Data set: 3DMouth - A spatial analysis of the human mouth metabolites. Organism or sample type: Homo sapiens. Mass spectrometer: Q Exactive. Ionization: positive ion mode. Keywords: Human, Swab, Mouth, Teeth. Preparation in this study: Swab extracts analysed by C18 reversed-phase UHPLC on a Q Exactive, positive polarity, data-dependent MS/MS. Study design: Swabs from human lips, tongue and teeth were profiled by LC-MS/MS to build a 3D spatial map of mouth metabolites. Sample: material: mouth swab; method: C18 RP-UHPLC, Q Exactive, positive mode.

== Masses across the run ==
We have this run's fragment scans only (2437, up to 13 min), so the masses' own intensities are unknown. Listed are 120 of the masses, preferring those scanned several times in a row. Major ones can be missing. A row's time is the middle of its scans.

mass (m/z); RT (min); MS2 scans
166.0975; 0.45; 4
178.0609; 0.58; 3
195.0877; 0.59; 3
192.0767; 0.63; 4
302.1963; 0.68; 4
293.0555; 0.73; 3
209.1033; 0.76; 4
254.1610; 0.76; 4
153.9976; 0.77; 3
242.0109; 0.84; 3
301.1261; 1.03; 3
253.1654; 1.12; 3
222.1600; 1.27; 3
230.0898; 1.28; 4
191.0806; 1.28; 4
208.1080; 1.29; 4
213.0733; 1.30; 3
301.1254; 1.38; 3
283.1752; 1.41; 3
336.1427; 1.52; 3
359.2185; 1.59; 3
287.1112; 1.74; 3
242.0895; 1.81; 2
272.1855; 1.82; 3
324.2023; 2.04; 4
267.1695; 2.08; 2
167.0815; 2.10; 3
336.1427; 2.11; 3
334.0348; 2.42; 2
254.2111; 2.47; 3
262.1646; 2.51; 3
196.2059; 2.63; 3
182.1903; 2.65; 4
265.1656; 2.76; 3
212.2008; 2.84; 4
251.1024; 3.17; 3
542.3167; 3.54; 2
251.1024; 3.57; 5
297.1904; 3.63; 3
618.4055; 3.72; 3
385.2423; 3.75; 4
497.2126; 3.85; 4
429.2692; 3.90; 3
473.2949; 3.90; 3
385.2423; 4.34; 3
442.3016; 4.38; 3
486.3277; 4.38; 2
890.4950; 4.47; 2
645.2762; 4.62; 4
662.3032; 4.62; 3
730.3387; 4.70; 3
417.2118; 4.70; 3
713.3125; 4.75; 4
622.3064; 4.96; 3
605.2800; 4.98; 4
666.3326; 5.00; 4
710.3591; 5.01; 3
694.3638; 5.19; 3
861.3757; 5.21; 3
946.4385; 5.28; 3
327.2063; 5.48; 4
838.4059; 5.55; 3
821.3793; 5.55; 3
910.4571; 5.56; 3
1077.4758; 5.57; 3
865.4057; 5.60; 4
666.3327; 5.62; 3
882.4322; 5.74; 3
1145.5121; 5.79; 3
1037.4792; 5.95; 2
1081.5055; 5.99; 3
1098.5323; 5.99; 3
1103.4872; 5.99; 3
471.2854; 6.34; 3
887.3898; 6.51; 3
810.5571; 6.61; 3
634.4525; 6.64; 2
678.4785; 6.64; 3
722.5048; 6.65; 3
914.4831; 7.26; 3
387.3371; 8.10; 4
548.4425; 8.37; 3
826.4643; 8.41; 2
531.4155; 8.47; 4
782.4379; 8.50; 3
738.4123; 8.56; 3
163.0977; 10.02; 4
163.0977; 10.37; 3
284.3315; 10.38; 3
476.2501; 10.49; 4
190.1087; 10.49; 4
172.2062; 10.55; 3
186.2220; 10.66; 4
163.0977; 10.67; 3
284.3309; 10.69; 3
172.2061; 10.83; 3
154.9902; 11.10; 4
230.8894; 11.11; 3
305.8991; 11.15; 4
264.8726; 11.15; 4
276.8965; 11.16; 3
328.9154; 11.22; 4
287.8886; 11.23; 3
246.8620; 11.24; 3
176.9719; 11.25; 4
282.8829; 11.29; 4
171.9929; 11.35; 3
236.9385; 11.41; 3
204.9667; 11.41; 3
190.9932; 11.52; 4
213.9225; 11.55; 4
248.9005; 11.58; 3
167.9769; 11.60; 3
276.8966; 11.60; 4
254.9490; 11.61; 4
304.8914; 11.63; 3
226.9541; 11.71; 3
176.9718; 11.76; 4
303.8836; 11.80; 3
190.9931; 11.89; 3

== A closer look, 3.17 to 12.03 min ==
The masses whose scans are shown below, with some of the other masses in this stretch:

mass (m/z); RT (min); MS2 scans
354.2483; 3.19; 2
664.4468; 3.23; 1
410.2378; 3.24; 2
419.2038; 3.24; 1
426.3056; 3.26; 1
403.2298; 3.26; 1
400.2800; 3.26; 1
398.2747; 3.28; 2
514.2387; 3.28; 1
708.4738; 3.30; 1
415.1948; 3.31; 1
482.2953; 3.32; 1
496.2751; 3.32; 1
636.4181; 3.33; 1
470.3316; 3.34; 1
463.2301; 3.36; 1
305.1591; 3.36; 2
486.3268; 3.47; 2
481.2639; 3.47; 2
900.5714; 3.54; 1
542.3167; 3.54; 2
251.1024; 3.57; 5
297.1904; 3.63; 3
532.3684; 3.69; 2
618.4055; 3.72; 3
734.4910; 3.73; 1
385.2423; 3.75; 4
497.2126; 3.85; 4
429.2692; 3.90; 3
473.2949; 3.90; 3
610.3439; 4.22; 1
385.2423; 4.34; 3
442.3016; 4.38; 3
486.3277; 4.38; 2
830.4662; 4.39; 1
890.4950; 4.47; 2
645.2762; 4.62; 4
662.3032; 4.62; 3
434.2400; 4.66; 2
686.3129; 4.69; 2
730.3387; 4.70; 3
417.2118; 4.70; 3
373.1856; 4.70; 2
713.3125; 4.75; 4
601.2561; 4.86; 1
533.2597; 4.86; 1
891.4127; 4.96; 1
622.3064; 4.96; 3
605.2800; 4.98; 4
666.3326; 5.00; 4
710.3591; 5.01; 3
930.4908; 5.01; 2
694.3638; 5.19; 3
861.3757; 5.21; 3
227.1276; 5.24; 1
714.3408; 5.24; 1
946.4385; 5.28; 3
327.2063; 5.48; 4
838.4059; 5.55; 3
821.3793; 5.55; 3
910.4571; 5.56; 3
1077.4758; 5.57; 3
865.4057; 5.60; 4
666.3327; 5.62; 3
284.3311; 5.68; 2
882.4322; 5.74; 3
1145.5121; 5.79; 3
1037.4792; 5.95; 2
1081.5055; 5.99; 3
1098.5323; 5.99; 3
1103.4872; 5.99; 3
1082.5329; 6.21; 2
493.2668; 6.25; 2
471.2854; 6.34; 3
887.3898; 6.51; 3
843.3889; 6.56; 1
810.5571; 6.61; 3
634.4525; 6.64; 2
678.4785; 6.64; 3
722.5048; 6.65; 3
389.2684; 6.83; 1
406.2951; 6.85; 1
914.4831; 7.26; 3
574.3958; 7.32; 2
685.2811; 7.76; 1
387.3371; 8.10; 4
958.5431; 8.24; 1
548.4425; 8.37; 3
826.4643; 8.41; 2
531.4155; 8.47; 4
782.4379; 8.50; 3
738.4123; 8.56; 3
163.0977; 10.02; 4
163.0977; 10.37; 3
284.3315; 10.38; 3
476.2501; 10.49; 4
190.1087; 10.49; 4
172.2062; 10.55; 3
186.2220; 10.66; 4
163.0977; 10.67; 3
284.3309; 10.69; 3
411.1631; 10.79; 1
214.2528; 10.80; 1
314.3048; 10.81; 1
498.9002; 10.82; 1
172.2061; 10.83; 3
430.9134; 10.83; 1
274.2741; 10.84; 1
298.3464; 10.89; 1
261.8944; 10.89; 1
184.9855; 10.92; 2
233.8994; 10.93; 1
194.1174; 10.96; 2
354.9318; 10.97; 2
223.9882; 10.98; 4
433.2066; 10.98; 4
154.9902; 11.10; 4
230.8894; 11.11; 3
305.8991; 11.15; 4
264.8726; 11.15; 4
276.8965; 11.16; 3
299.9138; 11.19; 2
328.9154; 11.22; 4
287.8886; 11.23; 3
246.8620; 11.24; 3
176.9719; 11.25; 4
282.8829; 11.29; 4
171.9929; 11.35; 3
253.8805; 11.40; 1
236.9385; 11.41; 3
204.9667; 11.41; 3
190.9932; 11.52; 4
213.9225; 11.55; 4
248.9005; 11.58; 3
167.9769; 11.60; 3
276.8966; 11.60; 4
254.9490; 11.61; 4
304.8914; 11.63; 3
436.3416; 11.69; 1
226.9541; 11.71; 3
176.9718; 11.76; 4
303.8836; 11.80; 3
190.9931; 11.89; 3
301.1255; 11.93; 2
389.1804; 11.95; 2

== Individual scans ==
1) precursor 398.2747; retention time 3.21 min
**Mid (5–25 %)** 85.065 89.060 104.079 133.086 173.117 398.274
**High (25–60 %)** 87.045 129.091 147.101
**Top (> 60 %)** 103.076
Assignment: [M+NH4]+ of C18H36O8; best candidate, uncertain: C=CCOCCOCCOCCOCCOCCOCCOCCOC.
Fragment ions:
- 85.065 C5H9O+
- 87.045 C4H7O2+
- 89.060 C4H9O2+
- 103.076 C5H11O2+
- 129.091 C7H13O2+
- 147.101 C7H15O3+
- 173.117 C9H17O3+
- 398.274 C18H40NO8+ (precursor)
Ranked candidates for C18H36O8 [M+NH4]+:
- C=CCOCCOCCOCCOCCOCCOCCOCCOC, p=0.69
- something else, p=0.31

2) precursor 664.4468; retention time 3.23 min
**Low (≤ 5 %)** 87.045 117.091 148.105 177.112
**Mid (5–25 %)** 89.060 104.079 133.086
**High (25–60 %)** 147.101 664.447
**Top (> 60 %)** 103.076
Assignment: C30H66NO14+; most likely C30H62O14 as [M+NH4]+. No structure assigned. A better scan would help confirm this.
Fragment ions:
- 89.060 C4H9O2+
- 103.076 C5H11O2+
- 117.091 C6H13O2+
- 147.101 C7H15O3+
- 664.447 C30H66NO14+ (precursor)

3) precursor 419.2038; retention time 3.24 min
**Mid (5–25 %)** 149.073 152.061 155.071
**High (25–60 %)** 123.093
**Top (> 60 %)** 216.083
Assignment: Elutes with scan 1, and the two masses fit one molecule, C18H36O8, as [M+NH4]+ there and [M+K]+ here. The ion is then C18H36KO8+.

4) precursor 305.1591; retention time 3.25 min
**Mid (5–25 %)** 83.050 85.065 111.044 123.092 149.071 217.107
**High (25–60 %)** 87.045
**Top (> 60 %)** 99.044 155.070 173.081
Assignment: Best ion formula, uncertain: C14H25O7+.
Fragment ions:
- 83.050 C5H7O+
- 85.065 C5H9O+
- 87.045 C4H7O2+
- 99.044 C5H7O2+
- 111.044 C6H7O2+
- 217.107 C10H17O5+ loss of C4H8O2

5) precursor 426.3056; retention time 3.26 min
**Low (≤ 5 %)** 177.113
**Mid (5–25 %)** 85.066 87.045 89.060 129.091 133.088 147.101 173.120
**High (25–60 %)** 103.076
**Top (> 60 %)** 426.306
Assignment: Small ions: 89.060 C4H9O2+, 87.045 C4H7O2+, 85.066 C5H9O+. Tentative formulas, best first: C20H44NO8+ 0.48.

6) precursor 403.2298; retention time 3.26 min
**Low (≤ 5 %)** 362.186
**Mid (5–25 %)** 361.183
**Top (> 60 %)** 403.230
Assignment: Comes out with scan 1, and the two masses fit one molecule, C18H36O8, as [M+NH4]+ there and [M+Na]+ here. That would make the ion C18H36NaO8+.
Fragment ions:
- 361.183 C15H30NaO8+ loss of C3H6
- 403.230 C18H36NaO8+ (precursor)

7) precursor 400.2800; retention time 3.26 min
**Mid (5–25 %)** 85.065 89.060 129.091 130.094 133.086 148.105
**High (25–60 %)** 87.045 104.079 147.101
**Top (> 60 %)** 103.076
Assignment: Small ions: 89.060 C4H9O2+, 87.045 C4H7O2+.

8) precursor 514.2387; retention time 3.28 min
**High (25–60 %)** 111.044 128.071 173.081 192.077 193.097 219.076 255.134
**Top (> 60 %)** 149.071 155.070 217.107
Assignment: C23H36N3O10+; most likely C23H35N3O10 as [M+H]+. No structure assigned.
Fragment ions:
- 111.044 C6H7O2+
- 128.071 C6H10NO2+
- 149.071 C8H9N2O+
- 192.077 C9H10N3O2+
- 193.097 C10H13N2O2+
- 217.107 C10H17O5+
- 219.076 C11H11N2O3+
- 255.134 C12H19N2O4+

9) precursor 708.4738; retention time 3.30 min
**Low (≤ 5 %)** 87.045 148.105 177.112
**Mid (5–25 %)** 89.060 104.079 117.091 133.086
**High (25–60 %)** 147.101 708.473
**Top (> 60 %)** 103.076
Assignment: Best ion formula, uncertain: C32H70NO15+.
Fragment ions:
- 89.060 C4H9O2+
- 103.076 C5H11O2+
- 117.091 C6H13O2+
- 147.101 C7H15O3+
- 708.473 C32H70NO15+ (precursor)
Ranked candidates for C32H66O15 [M+NH4]+:
- COCCOCCOCCOCCOCCOCCOCCOCCOCCOCCOCCOCCOCCOCCOC(C)C (in silico), p=0.05
- COCCOCCOCCOCCOCC(C)(COCCOCCOCCOCCOC)COCCOCCOCCOCCOC, p=0.04
- CCCOCCOCCOCCOCCOCCOCCOCCOCCOCCOCCOCCOCCOCCOCCOC (in silico), p=0.04
- something else, p=0.87

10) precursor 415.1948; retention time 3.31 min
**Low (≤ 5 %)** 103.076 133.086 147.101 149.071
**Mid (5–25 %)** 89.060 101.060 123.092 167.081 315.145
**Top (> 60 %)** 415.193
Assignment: C18H32NaO9+; most likely C18H32O9 as [M+Na]+. No structure assigned. Another ion of the same compound would help confirm this.
Fragment ions:
- 89.060 C4H9O2+
- 101.060 C5H9O2+
- 103.076 C5H11O2+
- 147.101 C7H15O3+
- 415.193 C18H32NaO9+ (precursor)

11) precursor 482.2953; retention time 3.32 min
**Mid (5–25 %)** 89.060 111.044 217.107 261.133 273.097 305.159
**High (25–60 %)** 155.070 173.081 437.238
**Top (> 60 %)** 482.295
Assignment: Best ion formula, uncertain: C22H44NO10+.
Fragment ions:
- 89.060 C4H9O2+
- 111.044 C6H7O2+
- 217.107 C10H17O5+
- 261.133 C12H21O6+
- 305.159 C14H25O7+
- 437.238 C20H37O10+ loss of C2H7N
- 482.295 C22H44NO10+ (precursor)

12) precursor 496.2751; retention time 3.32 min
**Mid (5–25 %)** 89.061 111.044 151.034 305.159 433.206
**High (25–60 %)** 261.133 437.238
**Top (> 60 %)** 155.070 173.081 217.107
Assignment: C22H42NO11+; most likely C22H38O11 as [M+NH4]+. No structure assigned.
Fragment ions:
- 89.061 C4H9O2+
- 111.044 C6H7O2+
- 217.107 C10H17O5+
- 261.133 C12H21O6+
- 305.159 C14H25O7+
- 433.206 C20H33O10+
- 437.238 C20H37O10+ loss of C2H5NO

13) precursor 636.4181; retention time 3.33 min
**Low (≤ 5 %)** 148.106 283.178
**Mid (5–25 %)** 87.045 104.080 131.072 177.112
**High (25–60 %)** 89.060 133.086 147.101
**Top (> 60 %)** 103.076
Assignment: C28H62NO14+; most likely C28H58O14 as [M+NH4]+. No structure assigned. Class: Organooxygen compounds.
Fragment ions:
- 87.045 C4H7O2+
- 89.060 C4H9O2+
- 103.076 C5H11O2+
- 131.072 C6H11O3+
- 147.101 C7H15O3+
- 177.112 C8H17O4+
Ranked candidates for C28H58O14 [M+NH4]+:
- COCCOCCOCCOCCOCCOCCOCCOCCOCCOCCOCCOCCOCCOC, p=0.49
- something else, p=0.51

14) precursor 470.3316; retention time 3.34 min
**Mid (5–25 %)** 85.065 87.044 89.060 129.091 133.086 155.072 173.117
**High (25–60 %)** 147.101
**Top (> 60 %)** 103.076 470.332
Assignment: Small ions: 89.060 C4H9O2+, 87.044 C4H7O2+.

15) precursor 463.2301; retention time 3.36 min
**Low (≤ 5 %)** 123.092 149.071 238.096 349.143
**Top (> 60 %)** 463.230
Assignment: Composition C20H40KO9+; not identified further. Another ion of the same compound would help confirm this.

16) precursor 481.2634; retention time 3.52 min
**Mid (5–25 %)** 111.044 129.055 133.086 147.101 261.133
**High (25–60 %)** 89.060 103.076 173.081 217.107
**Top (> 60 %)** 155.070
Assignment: C22H41O11+; most likely C22H40O11 as [M+H]+. No structure assigned.
Fragment ions:
- 89.060 C4H9O2+
- 103.076 C5H11O2+
- 111.044 C6H7O2+
- 129.055 C6H9O3+
- 147.101 C7H15O3+
- 217.107 C10H17O5+
- 261.133 C12H21O6+
Ranked candidates:
- O=C1CCCCC(=O)OCCOCCOCCOCCOCCOCCOCCOCCO1 as [M+H]+ (in silico), p=0.09
- O=C(CCCCC(=O)OCCOCCOCCOCCO)OCCOCCOCCOCCO as [M+H-H2O]+, p=0.04
- something else, p=0.87

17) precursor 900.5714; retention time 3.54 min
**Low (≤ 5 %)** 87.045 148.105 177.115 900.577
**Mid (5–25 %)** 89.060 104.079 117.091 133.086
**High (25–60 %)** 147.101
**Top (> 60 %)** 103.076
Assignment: C40H86NO20+; most likely C40H82O20 as [M+NH4]+. No structure assigned.
Fragment ions:
- 87.045 C4H7O2+
- 89.060 C4H9O2+
- 103.076 C5H11O2+
- 117.091 C6H13O2+
- 147.101 C7H15O3+
- 900.577 C40H86NO20+ (precursor)
Ranked candidates for C40H82O20 [M+NH4]+:
- COCCOCCOCCOCCOCCOCCOCCOCCOCCOCCOCCOCCOCCOCCOCCOCCOCCOCCOCCOC (in silico), p=0.17
- something else, p=0.83

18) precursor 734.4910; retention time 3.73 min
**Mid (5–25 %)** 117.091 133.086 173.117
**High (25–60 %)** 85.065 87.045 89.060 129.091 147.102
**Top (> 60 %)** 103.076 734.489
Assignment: Small ions: 89.060 C4H9O2+, 87.045 C4H7O2+.

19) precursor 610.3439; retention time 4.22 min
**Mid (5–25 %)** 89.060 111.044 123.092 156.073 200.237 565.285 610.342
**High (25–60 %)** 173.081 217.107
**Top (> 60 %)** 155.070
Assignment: Mass differences fit C2H7N to 565.285. Small ions: 89.060 C4H9O2+.

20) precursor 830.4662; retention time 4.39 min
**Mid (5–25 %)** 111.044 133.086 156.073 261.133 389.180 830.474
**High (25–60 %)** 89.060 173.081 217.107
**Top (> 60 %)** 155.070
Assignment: Best ion formula, uncertain: C38H72NO18+. Another ion of the same compound would help confirm this.
Fragment ions:
- 89.060 C4H9O2+
- 111.044 C6H7O2+
- 217.107 C10H17O5+
- 261.133 C12H21O6+
- 389.180 C18H29O9+
- 830.474 C38H72NO18+ (precursor)

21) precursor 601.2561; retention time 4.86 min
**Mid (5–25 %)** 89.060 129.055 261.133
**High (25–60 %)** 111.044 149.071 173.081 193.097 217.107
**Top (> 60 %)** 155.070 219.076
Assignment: Small ions: 89.060 C4H9O2+.

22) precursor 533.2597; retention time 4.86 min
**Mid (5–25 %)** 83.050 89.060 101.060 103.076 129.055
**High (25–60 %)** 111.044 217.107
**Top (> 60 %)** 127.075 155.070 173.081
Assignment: Small ions: 89.060 C4H9O2+.

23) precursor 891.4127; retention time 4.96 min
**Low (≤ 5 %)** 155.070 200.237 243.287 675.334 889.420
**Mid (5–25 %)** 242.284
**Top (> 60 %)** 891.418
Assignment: Best ion formula, uncertain: C40H68NaO20+. Another ion of the same compound would help confirm this.

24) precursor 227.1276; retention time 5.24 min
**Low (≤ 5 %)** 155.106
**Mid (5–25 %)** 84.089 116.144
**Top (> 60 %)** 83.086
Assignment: [M+H]+ of C12H18O4; best candidate, uncertain: 1,6-Bis(acryloyloxy)hexane, C=CC(=O)OCCCCCCOC(=O)C=C.
Fragment ions:
- 83.086 C6H11+
Ranked candidates for C12H18O4 [M+H]+:
- 1,6-Bis(acryloyloxy)hexane, C=CC(=O)OCCCCCCOC(=O)C=C, p=0.62
- something else, p=0.38

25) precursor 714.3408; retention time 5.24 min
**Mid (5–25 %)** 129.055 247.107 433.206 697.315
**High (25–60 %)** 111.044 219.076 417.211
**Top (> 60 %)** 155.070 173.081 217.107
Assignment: Mass differences fit NH3 to 697.315.

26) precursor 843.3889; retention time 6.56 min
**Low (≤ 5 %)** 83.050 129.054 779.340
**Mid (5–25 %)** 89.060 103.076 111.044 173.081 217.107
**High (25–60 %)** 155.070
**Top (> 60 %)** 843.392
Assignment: Small ions: 89.060 C4H9O2+.

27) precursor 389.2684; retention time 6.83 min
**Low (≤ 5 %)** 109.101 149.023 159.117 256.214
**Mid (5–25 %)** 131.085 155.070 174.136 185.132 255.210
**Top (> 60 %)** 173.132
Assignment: [M+H]+ of C24H36O4; best candidate, uncertain: CC(C)c1ccc2c(c1)CCC1C(C)(C(=O)OCCOCCO)CCCC21C.
Fragment ions:
- 131.085 C10H11+
- 149.023 C8H5O3+
- 159.117 C12H15+
- 173.132 C13H17+
- 185.132 C14H17+
- 255.210 C19H27+
Ranked candidates for C24H36O4 [M+H]+:
- CC(C)c1ccc2c(c1)CCC1C(C)(C(=O)OCCOCCO)CCCC21C, p=0.52
- CC(C)c1ccc2c(c1)CCC1CC(C)(C(=O)OCCOCCO)CCC21C, p=0.04
- something else, p=0.44

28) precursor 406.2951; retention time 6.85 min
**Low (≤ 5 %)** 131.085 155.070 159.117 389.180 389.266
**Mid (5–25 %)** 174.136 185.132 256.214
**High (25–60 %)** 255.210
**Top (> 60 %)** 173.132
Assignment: Elutes with scan 27, and together they fit one molecule, C24H36O4, as [M+H]+ there and [M+NH4]+ here. [M+NH4]+ of C24H36O4; best candidate, uncertain: CC(C)c1ccc2c(c1)CCC1C(C)(C(=O)OCCOCCO)CCCC21C. Class: Prenol lipids.
Fragment ions:
- 173.132 C13H17+
- 185.132 C14H17+
- 255.210 C19H27+
Ranked candidates for C24H36O4 [M+NH4]+:
- CC(C)c1ccc2c(c1)CCC1C(C)(C(=O)OCCOCCO)CCCC21C, p=0.62
- CC(C)c1ccc2c(c1)CCC1CC(C)(C(=O)OCCOCCO)CCC21C, p=0.03
- something else, p=0.35

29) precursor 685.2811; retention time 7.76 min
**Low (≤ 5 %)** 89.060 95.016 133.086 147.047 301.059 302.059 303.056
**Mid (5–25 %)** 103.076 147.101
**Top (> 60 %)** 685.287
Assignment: Small ions: 89.060 C4H9O2+.

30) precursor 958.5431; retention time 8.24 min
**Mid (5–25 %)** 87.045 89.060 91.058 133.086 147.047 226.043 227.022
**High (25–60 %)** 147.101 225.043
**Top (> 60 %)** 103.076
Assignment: Small ions: 89.060 C4H9O2+, 87.045 C4H7O2+.

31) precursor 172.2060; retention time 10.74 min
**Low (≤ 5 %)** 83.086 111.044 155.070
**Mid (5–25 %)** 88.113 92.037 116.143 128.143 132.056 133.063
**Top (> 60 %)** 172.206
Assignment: Best ion formula, uncertain: C11H26N+. A better scan would help confirm this.

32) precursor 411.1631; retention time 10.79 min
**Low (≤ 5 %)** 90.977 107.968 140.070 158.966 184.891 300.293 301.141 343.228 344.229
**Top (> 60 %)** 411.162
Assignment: Best ion formula, uncertain: C18H28NaO9+. Another ion of the same compound would help confirm this.

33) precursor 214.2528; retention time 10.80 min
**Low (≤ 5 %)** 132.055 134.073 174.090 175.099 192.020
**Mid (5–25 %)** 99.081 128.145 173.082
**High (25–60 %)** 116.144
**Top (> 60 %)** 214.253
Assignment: Best ion formula, uncertain: C14H32N+. A better scan would help confirm this.

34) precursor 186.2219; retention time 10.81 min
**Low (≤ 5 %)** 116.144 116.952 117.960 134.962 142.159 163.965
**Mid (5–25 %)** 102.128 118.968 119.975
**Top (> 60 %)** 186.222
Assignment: Best ion formula, uncertain: C12H28N+. Possibly formed in the source.

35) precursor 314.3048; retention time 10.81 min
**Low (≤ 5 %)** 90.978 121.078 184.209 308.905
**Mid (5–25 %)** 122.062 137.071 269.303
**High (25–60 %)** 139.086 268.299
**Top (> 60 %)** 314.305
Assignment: C19H40NO2+; most likely C19H39NO2 as [M+H]+. No structure assigned.

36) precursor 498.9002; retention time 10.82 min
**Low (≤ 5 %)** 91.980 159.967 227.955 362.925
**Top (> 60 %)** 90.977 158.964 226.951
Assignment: Reads as salt cluster ion.

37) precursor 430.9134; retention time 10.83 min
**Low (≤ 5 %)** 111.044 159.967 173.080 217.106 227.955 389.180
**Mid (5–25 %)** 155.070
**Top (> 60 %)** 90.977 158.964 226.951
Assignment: Reads as salt cluster ion.

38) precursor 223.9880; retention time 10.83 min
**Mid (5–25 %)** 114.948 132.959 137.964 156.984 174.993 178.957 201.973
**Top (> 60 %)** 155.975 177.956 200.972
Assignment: Reads as inorganic or metal-containing ion.

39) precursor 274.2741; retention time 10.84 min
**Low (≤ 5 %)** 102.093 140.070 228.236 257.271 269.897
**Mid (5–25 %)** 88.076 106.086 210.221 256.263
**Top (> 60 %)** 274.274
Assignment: Composition C16H36NO2+; not identified further. A better scan would help confirm this.
Fragment ions:
- 210.221 C14H28N+
- 256.263 C16H34NO+ loss of H2O
- 274.274 C16H36NO2+ (precursor)

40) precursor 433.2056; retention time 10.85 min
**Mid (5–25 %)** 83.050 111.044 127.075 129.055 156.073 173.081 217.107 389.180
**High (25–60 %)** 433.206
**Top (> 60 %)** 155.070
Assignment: [M+H]+ of C20H32O10; best candidate, uncertain: 1,4,7,14,17,20-hexaoxacyclohexacosane-8,13,21,26-tetrone, O=C1CCCCC(=O)OCCOCCOC(=O)CCCCC(=O)OCCOCCO1.
Fragment ions:
- 83.050 C5H7O+
- 111.044 C6H7O2+
- 127.075 C7H11O2+
- 129.055 C6H9O3+
- 217.107 C10H17O5+
- 389.180 C18H29O9+ loss of C2H4O
- 433.206 C20H33O10+ (precursor)
Ranked candidates for C20H32O10 [M+H]+:
- 1,4,7,14,17,20-hexaoxacyclohexacosane-8,13,21,26-tetrone, O=C1CCCCC(=O)OCCOCCOC(=O)CCCCC(=O)OCCOCCO1, p=0.67
- something else, p=0.33

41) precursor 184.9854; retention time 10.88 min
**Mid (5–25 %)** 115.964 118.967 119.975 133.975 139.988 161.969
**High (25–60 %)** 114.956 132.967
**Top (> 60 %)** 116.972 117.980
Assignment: Reads as inorganic or metal-containing ion.

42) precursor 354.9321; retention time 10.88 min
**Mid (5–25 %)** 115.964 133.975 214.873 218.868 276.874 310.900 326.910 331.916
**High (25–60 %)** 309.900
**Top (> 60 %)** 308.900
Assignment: Reads as inorganic or metal-containing ion.

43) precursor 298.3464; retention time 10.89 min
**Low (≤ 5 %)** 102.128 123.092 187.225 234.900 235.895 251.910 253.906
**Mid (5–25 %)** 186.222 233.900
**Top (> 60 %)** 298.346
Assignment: Best ion formula, uncertain: C20H44N+.
Fragment ions:
- 102.128 C6H16N+
- 186.222 C12H28N+
- 298.346 C20H44N+ (precursor)

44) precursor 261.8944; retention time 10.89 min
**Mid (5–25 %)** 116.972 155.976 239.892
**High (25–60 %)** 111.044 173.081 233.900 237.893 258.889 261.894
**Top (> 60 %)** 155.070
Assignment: Reads as inorganic or metal-containing ion.

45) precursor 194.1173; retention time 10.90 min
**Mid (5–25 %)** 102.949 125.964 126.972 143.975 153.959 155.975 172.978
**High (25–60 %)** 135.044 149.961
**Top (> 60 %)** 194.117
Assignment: Best ion formula, uncertain: C11H16NO2+. Much of the strong signal is not assigned to this ion.

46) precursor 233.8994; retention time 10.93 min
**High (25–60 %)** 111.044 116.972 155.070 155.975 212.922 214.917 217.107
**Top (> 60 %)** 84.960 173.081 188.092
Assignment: No confident match or formula.

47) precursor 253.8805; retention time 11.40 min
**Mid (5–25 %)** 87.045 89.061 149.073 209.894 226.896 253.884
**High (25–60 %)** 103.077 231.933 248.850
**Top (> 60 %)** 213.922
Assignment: Reads as inorganic or metal-containing ion.

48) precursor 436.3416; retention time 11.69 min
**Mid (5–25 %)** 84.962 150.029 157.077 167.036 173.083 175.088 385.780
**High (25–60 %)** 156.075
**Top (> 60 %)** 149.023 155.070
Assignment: C26H46NO4+; most likely C26H42O4 as [M+NH4]+. No structure assigned. A better scan would help confirm this.
Fragment ions:
- 149.023 C8H5O3+
- 167.036 C8H7O4+
Ranked candidates for C26H42O4 [M+NH4]+:
- Dinonyl phthalate, CCCCCCCCCOC(=O)c1ccccc1C(=O)OCCCCCCCCC, p=0.08
- bis(2-ethylheptyl) benzene-1,2-dicarboxylate, CCCCCC(CC)COC(=O)c1ccccc1C(=O)OCC(CC)CCCCC, p=0.04
- Di(2,6-dimethyl-4-heptyl) phthalate, CC(C)CC(CC(C)C)OC(=O)c1ccccc1C(=O)OC(CC(C)C)CC(C)C, p=0.04
- dinonan-2-yl benzene-1,3-dicarboxylate, CCCCCCCC(C)OC(=O)c1cccc(C(=O)OC(C)CCCCCCC)c1, p=0.04
- something else, p=0.80

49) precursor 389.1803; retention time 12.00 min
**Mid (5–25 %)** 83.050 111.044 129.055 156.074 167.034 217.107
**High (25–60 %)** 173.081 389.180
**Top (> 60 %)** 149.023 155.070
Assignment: [M+H]+ of C18H28O9; best candidate, uncertain: 1,4,7,14,17-pentaoxacyclotricosane-8,13,18,23-tetrone, O=C1CCCCC(=O)OCCOC(=O)CCCCC(=O)OCCOCCO1.
Fragment ions:
- 83.050 C5H7O+
- 111.044 C6H7O2+
- 129.055 C6H9O3+
- 149.023 C8H5O3+
- 167.034 C8H7O4+
- 217.107 C10H17O5+
- 389.180 C18H29O9+ (precursor)
Ranked candidates for C18H28O9 [M+H]+:
- 1,4,7,14,17-pentaoxacyclotricosane-8,13,18,23-tetrone, O=C1CCCCC(=O)OCCOC(=O)CCCCC(=O)OCCOCCO1, p=0.65
- something else, p=0.35

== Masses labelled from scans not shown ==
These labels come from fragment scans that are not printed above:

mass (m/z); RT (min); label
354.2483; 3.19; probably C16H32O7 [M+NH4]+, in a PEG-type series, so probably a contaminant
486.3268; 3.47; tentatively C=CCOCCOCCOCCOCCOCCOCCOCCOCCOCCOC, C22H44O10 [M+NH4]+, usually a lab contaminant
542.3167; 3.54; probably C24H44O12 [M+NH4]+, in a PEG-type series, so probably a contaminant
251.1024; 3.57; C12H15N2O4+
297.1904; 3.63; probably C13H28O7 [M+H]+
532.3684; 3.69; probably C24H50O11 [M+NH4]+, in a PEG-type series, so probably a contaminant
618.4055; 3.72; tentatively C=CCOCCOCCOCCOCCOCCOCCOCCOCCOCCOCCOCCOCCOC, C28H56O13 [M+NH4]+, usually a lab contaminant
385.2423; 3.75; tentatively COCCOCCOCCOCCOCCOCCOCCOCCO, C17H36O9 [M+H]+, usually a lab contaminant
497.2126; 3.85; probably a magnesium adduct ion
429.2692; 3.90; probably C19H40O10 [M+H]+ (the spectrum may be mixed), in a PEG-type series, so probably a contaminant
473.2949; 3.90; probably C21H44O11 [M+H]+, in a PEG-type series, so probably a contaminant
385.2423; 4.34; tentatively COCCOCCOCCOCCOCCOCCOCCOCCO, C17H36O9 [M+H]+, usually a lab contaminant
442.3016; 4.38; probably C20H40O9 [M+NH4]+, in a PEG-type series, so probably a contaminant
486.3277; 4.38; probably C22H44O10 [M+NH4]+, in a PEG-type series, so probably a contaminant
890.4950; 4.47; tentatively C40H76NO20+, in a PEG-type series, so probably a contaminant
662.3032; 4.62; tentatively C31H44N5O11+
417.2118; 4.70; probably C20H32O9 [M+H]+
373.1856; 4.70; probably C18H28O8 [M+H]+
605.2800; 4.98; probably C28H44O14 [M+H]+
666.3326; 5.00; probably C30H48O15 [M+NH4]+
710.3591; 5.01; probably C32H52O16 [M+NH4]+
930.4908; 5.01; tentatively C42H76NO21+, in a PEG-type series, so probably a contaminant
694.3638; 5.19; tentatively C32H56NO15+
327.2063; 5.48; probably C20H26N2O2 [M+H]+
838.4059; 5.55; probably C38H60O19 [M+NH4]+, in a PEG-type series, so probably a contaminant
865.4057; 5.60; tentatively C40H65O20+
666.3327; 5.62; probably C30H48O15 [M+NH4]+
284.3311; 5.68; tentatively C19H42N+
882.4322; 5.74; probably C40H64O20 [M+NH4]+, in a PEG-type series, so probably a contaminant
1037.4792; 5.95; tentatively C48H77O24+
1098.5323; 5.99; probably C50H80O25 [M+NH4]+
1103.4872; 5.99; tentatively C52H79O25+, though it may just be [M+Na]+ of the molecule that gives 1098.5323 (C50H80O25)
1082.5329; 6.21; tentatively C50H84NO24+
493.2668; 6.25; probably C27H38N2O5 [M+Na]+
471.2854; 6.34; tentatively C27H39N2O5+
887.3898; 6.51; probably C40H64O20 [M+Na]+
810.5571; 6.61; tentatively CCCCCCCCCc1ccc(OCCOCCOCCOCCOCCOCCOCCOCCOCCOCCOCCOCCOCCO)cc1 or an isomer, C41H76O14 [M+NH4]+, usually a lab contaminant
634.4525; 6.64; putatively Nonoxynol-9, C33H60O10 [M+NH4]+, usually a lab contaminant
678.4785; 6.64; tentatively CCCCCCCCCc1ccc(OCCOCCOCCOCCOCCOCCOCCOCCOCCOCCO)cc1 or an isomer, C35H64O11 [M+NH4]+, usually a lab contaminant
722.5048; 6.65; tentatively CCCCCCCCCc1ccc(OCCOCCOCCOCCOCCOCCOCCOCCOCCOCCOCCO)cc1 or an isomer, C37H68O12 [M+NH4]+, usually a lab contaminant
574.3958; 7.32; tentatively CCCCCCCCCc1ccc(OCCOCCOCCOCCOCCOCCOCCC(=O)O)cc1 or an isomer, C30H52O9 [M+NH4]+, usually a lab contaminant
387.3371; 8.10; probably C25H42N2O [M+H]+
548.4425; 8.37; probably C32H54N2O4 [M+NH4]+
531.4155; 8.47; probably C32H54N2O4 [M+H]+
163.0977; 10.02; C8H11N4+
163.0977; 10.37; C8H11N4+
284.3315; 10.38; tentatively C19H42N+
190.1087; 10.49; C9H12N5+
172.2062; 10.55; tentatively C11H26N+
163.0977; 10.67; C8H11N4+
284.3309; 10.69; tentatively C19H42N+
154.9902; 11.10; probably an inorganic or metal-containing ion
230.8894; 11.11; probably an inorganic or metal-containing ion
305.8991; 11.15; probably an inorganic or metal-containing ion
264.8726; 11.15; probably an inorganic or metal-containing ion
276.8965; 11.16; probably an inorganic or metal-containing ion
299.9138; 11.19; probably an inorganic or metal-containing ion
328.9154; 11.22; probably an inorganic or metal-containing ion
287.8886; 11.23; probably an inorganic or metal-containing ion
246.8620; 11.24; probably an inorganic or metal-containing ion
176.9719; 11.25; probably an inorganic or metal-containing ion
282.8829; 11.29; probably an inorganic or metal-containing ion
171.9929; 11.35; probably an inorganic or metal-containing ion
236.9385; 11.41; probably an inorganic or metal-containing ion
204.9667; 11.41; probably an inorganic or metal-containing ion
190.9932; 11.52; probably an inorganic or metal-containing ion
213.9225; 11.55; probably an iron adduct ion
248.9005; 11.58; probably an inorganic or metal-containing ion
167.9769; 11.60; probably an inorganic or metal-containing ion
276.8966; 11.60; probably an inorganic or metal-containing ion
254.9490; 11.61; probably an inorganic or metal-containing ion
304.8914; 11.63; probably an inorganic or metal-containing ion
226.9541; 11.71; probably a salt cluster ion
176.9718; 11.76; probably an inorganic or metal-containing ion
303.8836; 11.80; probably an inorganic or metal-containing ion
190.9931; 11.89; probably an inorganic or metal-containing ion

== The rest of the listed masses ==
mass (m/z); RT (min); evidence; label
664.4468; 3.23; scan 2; probably C30H62O14 [M+NH4]+, in a PEG-type series, so probably a contaminant
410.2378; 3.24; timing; probably [M+NH4]+ of the molecule that gives 415.1948 (C18H32O9)
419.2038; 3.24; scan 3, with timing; probably [M+K]+ of the molecule that gives 398.2747 (tentatively C=CCOCCOCCOCCOCCOCCOCCOCCOC), usually a lab contaminant
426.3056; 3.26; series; likely an ethoxylated polymer, in a series 44.026 Da apart in neutral mass
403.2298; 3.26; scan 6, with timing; probably [M+Na]+ of the molecule that gives 398.2747 (tentatively C=CCOCCOCCOCCOCCOCCOCCOCCOC), usually a lab contaminant
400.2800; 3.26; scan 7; unknown
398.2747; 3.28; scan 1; tentatively C=CCOCCOCCOCCOCCOCCOCCOCCOC, C18H36O8 [M+NH4]+, usually a lab contaminant
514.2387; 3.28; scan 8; probably C23H35N3O10 [M+H]+
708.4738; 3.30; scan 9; tentatively C32H70NO15+, in a PEG-type series, so probably a contaminant
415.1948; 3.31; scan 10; probably C18H32O9 [M+Na]+
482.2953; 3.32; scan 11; tentatively C22H44NO10+, in a PEG-type series, so probably a contaminant
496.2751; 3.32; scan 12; probably C22H38O11 [M+NH4]+
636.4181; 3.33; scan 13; probably C28H58O14 [M+NH4]+
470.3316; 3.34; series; likely an ethoxylated polymer, in a series 44.026 Da apart in neutral mass
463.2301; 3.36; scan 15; probably C20H40KO9+, in a PEG-type series, so probably a contaminant
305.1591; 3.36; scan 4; tentatively C14H25O7+, in a PEG-type series, so probably a contaminant
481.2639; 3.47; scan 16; probably C22H40O11 [M+H]+, in a PEG-type series, so probably a contaminant
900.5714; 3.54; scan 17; probably C40H82O20 [M+NH4]+
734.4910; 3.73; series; likely an ethoxylated polymer, in a series 44.026 Da apart in neutral mass
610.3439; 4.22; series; likely an ethoxylated polymer, in a series 44.026 Da apart in neutral mass
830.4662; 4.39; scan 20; tentatively C38H72NO18+, in a PEG-type series, so probably a contaminant
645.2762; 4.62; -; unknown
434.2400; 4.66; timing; probably [M+NH4]+ of the molecule that gives 417.2118 (C20H32O9)
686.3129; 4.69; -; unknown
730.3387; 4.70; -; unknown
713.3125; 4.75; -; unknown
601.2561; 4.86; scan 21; unknown
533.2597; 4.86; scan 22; unknown
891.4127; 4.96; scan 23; tentatively C40H68NaO20+
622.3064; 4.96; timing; probably [M+NH4]+ of the molecule that gives 605.2800 (C28H44O14)
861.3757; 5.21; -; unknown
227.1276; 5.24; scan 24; tentatively 1,6-Bis(acryloyloxy)hexane, C12H18O4 [M+H]+, usually a lab contaminant
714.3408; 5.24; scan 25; unknown
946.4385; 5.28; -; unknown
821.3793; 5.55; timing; probably [M+H]+ of the molecule that gives 838.4059 (C38H60O19), in a PEG-type series, so probably a contaminant
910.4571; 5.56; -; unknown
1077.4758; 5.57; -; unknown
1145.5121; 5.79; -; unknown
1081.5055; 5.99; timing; probably [M+H]+ of the molecule that gives 1098.5323 (C50H80O25)
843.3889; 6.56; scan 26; unknown
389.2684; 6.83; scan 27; tentatively CC(C)c1ccc2c(c1)CCC1C(C)(C(=O)OCCOCCO)CCCC21C, C24H36O4 [M+H]+
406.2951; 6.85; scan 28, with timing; probably [M+NH4]+ of the molecule that gives 389.2684 (C24H36O4)
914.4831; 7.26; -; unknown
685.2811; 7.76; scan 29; unknown
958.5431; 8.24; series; likely an ethoxylated polymer, in a series 44.026 Da apart in neutral mass
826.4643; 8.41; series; likely an ethoxylated polymer, in a series 44.026 Da apart in neutral mass
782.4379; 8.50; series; likely an ethoxylated polymer, in a series 44.026 Da apart in neutral mass
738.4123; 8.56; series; likely an ethoxylated polymer, in a series 44.026 Da apart in neutral mass
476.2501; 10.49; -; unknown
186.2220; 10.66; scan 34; tentatively C12H28N+
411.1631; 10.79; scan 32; tentatively C18H28NaO9+
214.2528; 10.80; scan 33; tentatively C14H32N+
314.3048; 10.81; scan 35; probably C19H39NO2 [M+H]+
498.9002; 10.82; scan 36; probably a salt cluster ion
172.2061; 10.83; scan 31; tentatively C11H26N+
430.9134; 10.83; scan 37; probably a salt cluster ion
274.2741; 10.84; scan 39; probably C16H36NO2+
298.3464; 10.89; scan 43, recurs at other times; tentatively C20H44N+ (perhaps background, or a peak's tail)
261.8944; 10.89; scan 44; probably an inorganic or metal-containing ion
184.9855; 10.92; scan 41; probably an inorganic or metal-containing ion
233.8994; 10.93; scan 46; unknown
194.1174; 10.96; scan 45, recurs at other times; tentatively C11H16NO2+ (the spectrum may be mixed) (perhaps background, or a peak's tail)
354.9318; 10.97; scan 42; probably an inorganic or metal-containing ion
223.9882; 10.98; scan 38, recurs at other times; probably an inorganic or metal-containing ion (perhaps background, or a peak's tail)
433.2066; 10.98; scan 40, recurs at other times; tentatively 1,4,7,14,17,20-hexaoxacyclohexacosane-8,13,21,26-tetrone, C20H32O10 [M+H]+, usually a lab contaminant (perhaps background, or a peak's tail)
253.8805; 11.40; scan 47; probably an inorganic or metal-containing ion
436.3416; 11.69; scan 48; probably C26H42O4 [M+NH4]+
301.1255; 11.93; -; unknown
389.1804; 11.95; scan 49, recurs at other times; tentatively 1,4,7,14,17-pentaoxacyclotricosane-8,13,18,23-tetrone, C18H28O9 [M+H]+, usually a lab contaminant (perhaps background, or a peak's tail)

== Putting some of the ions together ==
- At 3.28 min, 3 masses probably come from one molecule, tentatively C=CCOCCOCCOCCOCCOCCOCCOCCOC (C18H36O8), usually a lab contaminant: 398.2747 [M+NH4]+, 403.2298 [M+Na]+ and 419.2038 [M+K]+.
- At 3.31 min, 2 masses probably come from one molecule, C18H32O9: 415.1948 [M+Na]+ and 410.2378 [M+NH4]+.
- At 4.70 min, 2 masses probably come from one molecule, C20H32O9: 417.2118 [M+H]+ and 434.2400 [M+NH4]+.
- At 4.98 min, 2 masses probably come from one molecule, C28H44O14: 605.2800 [M+H]+ and 622.3064 [M+NH4]+.
- At 5.55 min, 2 masses probably come from one molecule, C38H60O19, in a PEG-type series, so probably a contaminant: 838.4059 [M+NH4]+ and 821.3793 [M+H]+.
- At 5.99 min, 2 masses probably come from one molecule, C50H80O25: 1098.5323 [M+NH4]+ and 1081.5055 [M+H]+.
- At 6.83 min, 2 masses probably come from one molecule, tentatively CC(C)c1ccc2c(c1)CCC1C(C)(C(=O)OCCOCCO)CCCC21C (C24H36O4): 389.2684 [M+H]+ and 406.2951 [M+NH4]+.